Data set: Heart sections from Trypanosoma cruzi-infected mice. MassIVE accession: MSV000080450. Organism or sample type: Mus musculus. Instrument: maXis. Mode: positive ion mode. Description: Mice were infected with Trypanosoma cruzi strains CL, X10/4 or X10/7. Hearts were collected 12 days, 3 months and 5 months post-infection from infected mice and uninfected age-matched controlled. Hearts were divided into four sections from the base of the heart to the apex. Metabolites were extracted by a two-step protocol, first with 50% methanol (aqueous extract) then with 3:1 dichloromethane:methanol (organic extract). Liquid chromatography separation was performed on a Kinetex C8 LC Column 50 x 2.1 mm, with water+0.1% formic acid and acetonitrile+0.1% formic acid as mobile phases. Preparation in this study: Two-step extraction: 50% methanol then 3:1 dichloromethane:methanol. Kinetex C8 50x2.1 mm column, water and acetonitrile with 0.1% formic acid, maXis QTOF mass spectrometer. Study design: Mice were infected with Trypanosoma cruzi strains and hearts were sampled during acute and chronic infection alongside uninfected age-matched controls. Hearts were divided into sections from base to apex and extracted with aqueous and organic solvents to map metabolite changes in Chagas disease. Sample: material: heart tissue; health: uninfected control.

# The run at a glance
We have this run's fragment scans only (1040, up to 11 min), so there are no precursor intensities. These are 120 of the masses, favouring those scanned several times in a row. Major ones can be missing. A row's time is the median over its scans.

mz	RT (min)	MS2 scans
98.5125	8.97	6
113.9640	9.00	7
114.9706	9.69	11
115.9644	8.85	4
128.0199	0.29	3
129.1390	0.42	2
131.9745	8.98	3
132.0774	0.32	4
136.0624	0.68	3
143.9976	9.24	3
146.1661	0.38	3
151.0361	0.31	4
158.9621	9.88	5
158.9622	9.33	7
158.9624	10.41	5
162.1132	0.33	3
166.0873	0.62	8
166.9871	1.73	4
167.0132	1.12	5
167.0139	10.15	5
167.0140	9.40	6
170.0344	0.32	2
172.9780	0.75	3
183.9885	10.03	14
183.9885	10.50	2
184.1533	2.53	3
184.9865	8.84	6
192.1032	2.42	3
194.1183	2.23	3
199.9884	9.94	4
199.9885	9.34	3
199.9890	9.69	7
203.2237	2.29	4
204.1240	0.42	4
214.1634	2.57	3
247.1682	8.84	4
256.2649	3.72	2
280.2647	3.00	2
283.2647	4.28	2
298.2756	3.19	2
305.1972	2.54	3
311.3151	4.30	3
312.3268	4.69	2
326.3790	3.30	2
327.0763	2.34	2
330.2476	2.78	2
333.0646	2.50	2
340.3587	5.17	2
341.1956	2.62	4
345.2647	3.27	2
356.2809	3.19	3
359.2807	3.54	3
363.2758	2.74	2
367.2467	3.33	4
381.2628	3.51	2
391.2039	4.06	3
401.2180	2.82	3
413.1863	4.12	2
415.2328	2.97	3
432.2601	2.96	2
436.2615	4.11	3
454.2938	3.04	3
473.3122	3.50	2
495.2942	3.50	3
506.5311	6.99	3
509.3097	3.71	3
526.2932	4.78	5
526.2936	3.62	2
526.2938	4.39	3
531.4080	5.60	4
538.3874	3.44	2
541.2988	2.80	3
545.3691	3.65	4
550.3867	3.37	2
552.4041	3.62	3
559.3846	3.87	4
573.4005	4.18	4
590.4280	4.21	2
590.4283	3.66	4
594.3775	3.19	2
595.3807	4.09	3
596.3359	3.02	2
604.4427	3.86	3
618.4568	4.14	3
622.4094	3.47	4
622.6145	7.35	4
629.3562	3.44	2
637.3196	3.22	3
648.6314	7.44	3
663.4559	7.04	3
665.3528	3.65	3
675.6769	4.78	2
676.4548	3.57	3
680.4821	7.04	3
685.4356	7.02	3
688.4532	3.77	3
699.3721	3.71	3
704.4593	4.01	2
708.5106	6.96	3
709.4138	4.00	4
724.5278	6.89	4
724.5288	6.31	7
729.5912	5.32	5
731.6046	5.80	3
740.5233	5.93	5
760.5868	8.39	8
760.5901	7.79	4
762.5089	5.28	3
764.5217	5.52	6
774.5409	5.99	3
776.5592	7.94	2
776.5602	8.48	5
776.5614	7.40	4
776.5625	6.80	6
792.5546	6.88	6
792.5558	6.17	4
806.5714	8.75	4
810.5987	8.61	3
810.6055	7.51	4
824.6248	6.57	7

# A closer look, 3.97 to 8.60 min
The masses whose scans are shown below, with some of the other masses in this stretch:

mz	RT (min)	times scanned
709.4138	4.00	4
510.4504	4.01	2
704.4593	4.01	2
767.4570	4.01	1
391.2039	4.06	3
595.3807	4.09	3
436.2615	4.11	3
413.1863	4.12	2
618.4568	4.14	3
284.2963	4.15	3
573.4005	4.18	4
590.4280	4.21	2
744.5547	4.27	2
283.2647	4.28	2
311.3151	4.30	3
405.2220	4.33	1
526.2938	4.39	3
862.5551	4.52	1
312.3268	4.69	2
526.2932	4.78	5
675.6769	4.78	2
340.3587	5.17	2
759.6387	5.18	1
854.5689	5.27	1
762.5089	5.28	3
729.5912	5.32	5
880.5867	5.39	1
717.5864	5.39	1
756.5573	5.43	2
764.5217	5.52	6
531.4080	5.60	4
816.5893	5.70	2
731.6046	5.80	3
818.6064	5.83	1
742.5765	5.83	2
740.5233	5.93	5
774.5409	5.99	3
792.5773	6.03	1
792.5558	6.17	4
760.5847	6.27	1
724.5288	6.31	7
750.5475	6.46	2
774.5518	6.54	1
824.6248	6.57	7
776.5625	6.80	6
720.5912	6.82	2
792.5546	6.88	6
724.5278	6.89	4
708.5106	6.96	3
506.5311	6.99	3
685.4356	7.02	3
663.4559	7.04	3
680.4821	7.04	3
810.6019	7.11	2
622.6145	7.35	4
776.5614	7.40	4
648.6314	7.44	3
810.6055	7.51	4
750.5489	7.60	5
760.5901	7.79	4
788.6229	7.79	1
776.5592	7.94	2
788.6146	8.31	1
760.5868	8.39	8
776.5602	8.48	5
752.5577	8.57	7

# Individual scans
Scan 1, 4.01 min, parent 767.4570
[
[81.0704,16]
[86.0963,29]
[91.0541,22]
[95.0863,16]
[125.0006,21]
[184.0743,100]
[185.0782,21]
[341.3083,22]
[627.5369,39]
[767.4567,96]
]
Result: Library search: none. No formula scored well. Fragments with one fitting formula: 95.0863 C7H11+, 86.0963 C5H12N+, 81.0704 C6H9+.

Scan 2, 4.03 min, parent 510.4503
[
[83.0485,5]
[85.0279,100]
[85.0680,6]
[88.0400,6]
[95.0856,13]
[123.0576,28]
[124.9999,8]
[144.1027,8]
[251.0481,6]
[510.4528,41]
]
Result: acylcarnitine; CAR 24:1; C31H59NO4; [M+H]+.
Assigned peaks: 510.4528 C31H60NO4+ precursor; 144.1027 C7H14NO2+; 95.0856 C7H11+; 88.0400 C3H6NO2+; 85.0279 C4H5O2+; 83.0485 C5H7O+

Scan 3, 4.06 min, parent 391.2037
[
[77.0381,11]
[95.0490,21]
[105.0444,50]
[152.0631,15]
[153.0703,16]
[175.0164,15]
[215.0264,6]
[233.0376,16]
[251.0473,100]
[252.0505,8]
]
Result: Ion C22H32O4P+, likely [M+H]+ of C22H31O4P; structure open. Confidence 0.97.
Assigned peaks: 251.0473 C12H12O4P+; 233.0376 C12H10O3P+; 153.0703 C12H9+; 95.0490 C6H7O+; 77.0381 C6H5+

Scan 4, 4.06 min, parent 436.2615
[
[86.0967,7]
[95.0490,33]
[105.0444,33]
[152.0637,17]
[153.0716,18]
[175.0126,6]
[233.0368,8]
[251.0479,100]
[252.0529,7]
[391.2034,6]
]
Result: Ion C24H39NO4P+, likely [M+NH4]+ of C24H35O4P; structure open. Confidence 0.90.
Assigned peaks: 391.2034 C22H32O4P+ (C2H7N lost); 251.0479 C12H12O4P+; 153.0716 C12H9+; 95.0490 C6H7O+
Ranked candidates for C24H35O4P [M+NH4]+: dodecyl diphenyl phosphate, CCCCCCCCCCCCOP(=O)(Oc1ccccc1)Oc1ccccc1, p=0.44; 10-methylundecyl diphenyl phosphate, CC(C)CCCCCCCCCOP(=O)(Oc1ccccc1)Oc1ccccc1, p=0.05; other, p=0.51

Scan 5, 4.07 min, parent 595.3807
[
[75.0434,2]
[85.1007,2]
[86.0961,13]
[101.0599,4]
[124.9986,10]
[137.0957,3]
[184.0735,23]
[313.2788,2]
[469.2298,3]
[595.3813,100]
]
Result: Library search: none. No formula scored well. Fragments with one fitting formula: 86.0961 C5H12N+, 85.1007 C6H13+, 75.0434 C3H7O2+.

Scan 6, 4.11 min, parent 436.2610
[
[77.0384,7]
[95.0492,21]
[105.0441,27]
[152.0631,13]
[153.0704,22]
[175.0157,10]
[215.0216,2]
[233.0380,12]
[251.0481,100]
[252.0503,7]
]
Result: Ion C24H39NO4P+, likely [M+NH4]+ of C24H35O4P; structure open. Confidence 0.92. Class: Organic phosphoric acids and derivatives.
Assigned peaks: 251.0481 C12H12O4P+; 175.0157 C6H8O4P+; 153.0704 C12H9+; 95.0492 C6H7O+; 77.0384 C6H5+
Ranked candidates for C24H35O4P [M+NH4]+: dodecyl diphenyl phosphate, CCCCCCCCCCCCOP(=O)(Oc1ccccc1)Oc1ccccc1, p=0.44; 10-methylundecyl diphenyl phosphate, CC(C)CCCCCCCCCOP(=O)(Oc1ccccc1)Oc1ccccc1, p=0.05; other, p=0.51

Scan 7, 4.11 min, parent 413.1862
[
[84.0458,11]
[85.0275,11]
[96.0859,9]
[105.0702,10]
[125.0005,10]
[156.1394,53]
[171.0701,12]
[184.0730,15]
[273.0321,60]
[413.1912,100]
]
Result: Appears at about the same time as scan 3, and together they fit one molecule, C22H31O4P, as [M+H]+ there and [M+Na]+ here. Without that clue: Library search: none. No formula scored well. Fragments with one fitting formula: 84.0458 C4H6NO+.

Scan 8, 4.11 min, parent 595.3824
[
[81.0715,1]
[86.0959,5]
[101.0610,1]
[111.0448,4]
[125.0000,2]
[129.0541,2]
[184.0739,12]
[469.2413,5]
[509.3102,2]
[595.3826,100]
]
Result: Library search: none. No formula scored well. Fragments with one fitting formula: 86.0959 C5H12N+, 81.0715 C6H9+.

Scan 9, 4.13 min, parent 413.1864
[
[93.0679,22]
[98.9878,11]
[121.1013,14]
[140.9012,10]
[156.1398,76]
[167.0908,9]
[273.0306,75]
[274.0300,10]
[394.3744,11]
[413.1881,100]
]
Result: Comes out with scan 3, and the two masses fit one molecule, C22H31O4P, as [M+H]+ there and [M+Na]+ here. That would make the ion C22H31NaO4P+.

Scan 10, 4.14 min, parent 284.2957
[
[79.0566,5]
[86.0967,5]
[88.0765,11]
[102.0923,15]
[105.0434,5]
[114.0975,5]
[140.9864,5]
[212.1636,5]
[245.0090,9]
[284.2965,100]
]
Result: Tentative composition C18H38NO+.

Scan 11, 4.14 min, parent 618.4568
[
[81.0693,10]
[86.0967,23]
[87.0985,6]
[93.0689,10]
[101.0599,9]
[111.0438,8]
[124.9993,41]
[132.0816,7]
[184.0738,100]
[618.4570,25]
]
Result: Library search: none. No formula scored well. Fragments with one fitting formula: 86.0967 C5H12N+.

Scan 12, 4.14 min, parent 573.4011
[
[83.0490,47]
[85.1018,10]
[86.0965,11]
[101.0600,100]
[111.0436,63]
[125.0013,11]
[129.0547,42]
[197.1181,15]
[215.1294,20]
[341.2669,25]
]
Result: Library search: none. No formula scored well. Fragments with one fitting formula: 86.0965 C5H12N+, 85.1018 C6H13+.

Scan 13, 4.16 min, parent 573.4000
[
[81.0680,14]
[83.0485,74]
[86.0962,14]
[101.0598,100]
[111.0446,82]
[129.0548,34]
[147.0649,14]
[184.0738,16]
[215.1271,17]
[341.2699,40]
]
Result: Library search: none. No formula scored well. Fragments with one fitting formula: 86.0962 C5H12N+.

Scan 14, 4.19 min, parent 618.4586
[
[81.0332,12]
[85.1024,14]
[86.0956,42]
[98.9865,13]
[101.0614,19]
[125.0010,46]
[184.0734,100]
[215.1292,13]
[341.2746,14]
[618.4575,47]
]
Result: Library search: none. No formula scored well. Fragments with one fitting formula: 101.0614 C5H9O2+, 86.0956 C5H12N+, 85.1024 C6H13+.

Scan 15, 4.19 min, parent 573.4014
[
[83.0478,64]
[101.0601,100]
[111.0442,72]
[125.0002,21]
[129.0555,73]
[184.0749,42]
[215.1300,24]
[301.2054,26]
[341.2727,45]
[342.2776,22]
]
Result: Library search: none. No formula scored well.

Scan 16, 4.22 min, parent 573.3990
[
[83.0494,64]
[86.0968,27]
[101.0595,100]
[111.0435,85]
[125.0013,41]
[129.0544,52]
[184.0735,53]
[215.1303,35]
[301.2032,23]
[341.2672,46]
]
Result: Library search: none. No formula scored well. Fragments with one fitting formula: 86.0968 C5H12N+.

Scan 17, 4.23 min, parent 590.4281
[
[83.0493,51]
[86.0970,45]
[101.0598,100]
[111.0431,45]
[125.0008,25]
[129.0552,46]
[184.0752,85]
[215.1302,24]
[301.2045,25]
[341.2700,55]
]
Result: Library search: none. No formula scored well. Fragments with one fitting formula: 86.0970 C5H12N+.

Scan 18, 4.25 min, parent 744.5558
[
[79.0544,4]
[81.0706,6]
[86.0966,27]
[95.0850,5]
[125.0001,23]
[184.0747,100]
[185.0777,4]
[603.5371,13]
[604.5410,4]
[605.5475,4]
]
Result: Composition C41H79NO8P+; not identified further. This scan alone may not settle the call. Confidence 0.95.
Assigned peaks: 603.5371 C39H71O4+; 95.0850 C7H11+; 86.0966 C5H12N+; 81.0706 C6H9+

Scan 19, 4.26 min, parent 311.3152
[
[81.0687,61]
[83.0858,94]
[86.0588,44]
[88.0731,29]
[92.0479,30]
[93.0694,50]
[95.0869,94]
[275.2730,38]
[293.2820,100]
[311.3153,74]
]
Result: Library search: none. Candidate ion formulas, none certain: C18H39N4+ 0.74. The first would be C18H38N4 as [M+H]+. If C18H39N4+: peaks explained: 95.0869 C7H11+, 93.0694 C7H9+, 92.0479 C6H6N+, 83.0858 C6H11+, 81.0687 C6H9+.

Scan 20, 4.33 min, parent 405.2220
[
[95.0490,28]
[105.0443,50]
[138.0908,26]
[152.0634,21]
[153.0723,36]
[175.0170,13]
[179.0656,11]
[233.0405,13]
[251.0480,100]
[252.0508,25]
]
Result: Ion C23H34O4P+, likely [M+H]+ of C23H33O4P; structure open. Some main peaks are unassigned, so the spectrum may be mixed.

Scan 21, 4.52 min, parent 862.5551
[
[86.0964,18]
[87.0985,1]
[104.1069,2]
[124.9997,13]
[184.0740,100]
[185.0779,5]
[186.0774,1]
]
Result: Composition C46H82NNaO10P+; not identified further. This ion alone may not settle the call. Confidence 0.91.
Assigned peaks: 86.0964 C5H12N+

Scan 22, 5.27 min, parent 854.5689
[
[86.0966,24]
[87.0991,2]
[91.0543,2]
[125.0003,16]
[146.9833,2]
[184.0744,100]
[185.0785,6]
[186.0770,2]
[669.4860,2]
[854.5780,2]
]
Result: Lipid PC 42:10 (C50H80NO8P, [M+H]+); chains and positions are not fixed. Confidence 0.97.
Assigned peaks: 854.5780 C50H81NO8P+ precursor; 86.0966 C5H12N+

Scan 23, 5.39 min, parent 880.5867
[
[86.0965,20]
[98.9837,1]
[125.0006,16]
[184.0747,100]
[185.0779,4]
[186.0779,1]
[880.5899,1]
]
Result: Fragments are those of a phosphatidylcholine. Mass fits PC 44:11, C52H82NO8P, as [M+H]+.
Assigned peaks: 880.5899 C52H83NO8P+ precursor; 86.0965 C5H12N+

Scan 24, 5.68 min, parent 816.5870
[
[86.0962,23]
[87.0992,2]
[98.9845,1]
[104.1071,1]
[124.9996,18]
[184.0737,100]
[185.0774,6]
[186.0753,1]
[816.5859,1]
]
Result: ether phosphatidylcholine; PC O-40:8; C48H82NO7P; [M+H]+.
Assigned peaks: 816.5859 C48H83NO7P+ precursor; 86.0962 C5H12N+

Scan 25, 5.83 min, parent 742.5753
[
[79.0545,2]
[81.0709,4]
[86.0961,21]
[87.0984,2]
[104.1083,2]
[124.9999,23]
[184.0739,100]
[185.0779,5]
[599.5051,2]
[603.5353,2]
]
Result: [M+H]+ of PC O-34:3, C42H80NO7P (rule-based lipid annotation).
Assigned peaks: 86.0961 C5H12N+; 81.0709 C6H9+

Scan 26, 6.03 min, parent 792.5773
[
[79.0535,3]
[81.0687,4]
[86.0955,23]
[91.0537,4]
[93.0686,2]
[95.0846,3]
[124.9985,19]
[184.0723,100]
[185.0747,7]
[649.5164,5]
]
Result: Likely the lipid PC 34:1;O2 (C42H82NO10P, [M+H]+). Confidence 0.90.
Assigned peaks: 649.5164 C36H74O7P+; 91.0537 C7H7+; 86.0955 C5H12N+

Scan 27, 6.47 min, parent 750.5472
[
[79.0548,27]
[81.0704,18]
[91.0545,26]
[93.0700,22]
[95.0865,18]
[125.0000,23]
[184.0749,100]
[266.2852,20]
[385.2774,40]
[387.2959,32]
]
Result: Composition C43H77NO7P+; not identified further. Confidence 0.95.
Assigned peaks: 266.2852 C18H36N+; 95.0865 C7H11+; 93.0700 C7H9+; 91.0545 C7H7+; 81.0704 C6H9+; 79.0548 C6H7+

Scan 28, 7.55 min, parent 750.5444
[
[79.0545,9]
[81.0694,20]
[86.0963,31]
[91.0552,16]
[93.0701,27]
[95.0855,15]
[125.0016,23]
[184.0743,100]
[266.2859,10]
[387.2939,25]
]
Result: Tentative composition C43H77NO7P+. Confidence 0.87.
Assigned peaks: 266.2859 C18H36N+; 95.0855 C7H11+; 93.0701 C7H9+; 91.0552 C7H7+; 86.0963 C5H12N+; 81.0694 C6H9+; 79.0545 C6H7+

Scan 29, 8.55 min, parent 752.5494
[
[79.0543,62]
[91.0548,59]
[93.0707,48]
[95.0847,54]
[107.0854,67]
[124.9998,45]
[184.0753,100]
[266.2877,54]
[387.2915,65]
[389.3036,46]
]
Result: Tentative composition C43H79NO7P+. This scan alone may not settle the call. Confidence 0.83.
Assigned peaks: 389.3036 C25H41O3+; 387.2915 C25H39O3+; 107.0854 C8H11+; 95.0847 C7H11+; 93.0707 C7H9+; 91.0548 C7H7+; 79.0543 C6H7+

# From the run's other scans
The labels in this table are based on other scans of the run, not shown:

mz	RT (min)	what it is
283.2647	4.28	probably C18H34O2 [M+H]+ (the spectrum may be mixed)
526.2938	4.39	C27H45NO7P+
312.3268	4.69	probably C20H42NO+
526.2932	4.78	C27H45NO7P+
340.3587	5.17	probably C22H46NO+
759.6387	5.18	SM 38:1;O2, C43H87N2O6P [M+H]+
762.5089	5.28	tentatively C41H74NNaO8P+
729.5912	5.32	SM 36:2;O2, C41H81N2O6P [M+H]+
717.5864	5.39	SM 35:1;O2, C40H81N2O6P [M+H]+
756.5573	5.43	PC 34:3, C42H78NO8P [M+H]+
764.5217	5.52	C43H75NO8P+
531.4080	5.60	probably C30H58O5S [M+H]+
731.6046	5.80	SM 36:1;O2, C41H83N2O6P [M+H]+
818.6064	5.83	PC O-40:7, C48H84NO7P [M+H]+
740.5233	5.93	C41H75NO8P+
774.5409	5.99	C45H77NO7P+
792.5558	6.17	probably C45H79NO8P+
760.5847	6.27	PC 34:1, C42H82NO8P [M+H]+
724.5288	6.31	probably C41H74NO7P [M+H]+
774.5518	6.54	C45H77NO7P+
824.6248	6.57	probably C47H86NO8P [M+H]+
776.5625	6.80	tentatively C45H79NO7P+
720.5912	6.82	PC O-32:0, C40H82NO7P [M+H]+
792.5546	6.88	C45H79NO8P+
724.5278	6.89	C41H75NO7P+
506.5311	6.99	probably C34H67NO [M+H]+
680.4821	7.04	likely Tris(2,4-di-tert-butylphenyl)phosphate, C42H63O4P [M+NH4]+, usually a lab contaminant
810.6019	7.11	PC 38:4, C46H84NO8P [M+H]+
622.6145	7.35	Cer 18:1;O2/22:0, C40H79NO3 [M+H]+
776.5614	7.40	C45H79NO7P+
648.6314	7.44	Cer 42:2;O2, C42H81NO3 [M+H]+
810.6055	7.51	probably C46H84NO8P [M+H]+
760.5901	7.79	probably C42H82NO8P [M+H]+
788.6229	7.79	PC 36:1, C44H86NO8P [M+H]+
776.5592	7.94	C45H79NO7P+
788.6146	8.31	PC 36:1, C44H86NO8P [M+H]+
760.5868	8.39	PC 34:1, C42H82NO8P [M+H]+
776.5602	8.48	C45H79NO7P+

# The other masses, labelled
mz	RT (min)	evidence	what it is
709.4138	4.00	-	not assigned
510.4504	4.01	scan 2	CAR 24:1, C31H59NO4 [M+H]+
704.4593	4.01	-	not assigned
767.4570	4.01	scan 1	not assigned
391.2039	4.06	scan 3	probably C22H31O4P [M+H]+
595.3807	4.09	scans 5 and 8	not assigned
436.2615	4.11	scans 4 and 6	probably C24H35O4P [M+NH4]+
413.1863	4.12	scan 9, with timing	probably [M+Na]+ of the molecule that gives 391.2039 (C22H31O4P)
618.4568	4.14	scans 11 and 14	not assigned
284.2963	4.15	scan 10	tentatively C18H38NO+
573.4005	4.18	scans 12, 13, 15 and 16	not assigned
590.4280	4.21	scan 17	not assigned
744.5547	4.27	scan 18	probably C41H79NO8P+
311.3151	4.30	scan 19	not assigned
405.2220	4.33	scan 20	probably C23H33O4P [M+H]+ (the spectrum may be mixed)
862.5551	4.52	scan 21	probably C46H82NNaO10P+
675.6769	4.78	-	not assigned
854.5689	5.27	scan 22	PC 42:10, C50H80NO8P [M+H]+
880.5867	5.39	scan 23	PC 44:11, C52H82NO8P [M+H]+
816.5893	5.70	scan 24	PC O-40:8, C48H82NO7P [M+H]+
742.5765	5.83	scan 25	PC O-34:3, C42H80NO7P [M+H]+
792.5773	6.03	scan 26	likely PC 34:1;O2, C42H82NO10P [M+H]+
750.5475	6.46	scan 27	C43H77NO7P+
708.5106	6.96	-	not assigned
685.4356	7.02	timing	probably [M+Na]+ of the molecule that gives 680.4821 (likely Tris(2,4-di-tert-butylphenyl)phosphate), usually a lab contaminant
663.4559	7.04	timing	probably [M+H]+ of the molecule that gives 680.4821 (likely Tris(2,4-di-tert-butylphenyl)phosphate), usually a lab contaminant
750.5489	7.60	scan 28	tentatively C43H77NO7P+
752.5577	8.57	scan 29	tentatively C43H79NO7P+

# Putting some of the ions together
- At 4.06 min, 2 masses probably come from one molecule, C22H31O4P: 391.2039 [M+H]+ and 413.1863 [M+Na]+.
- At 7.04 min, 3 masses probably come from one molecule, likely Tris(2,4-di-tert-butylphenyl)phosphate (C42H63O4P), usually a lab contaminant: 680.4821 [M+NH4]+, 663.4559 [M+H]+ and 685.4356 [M+Na]+.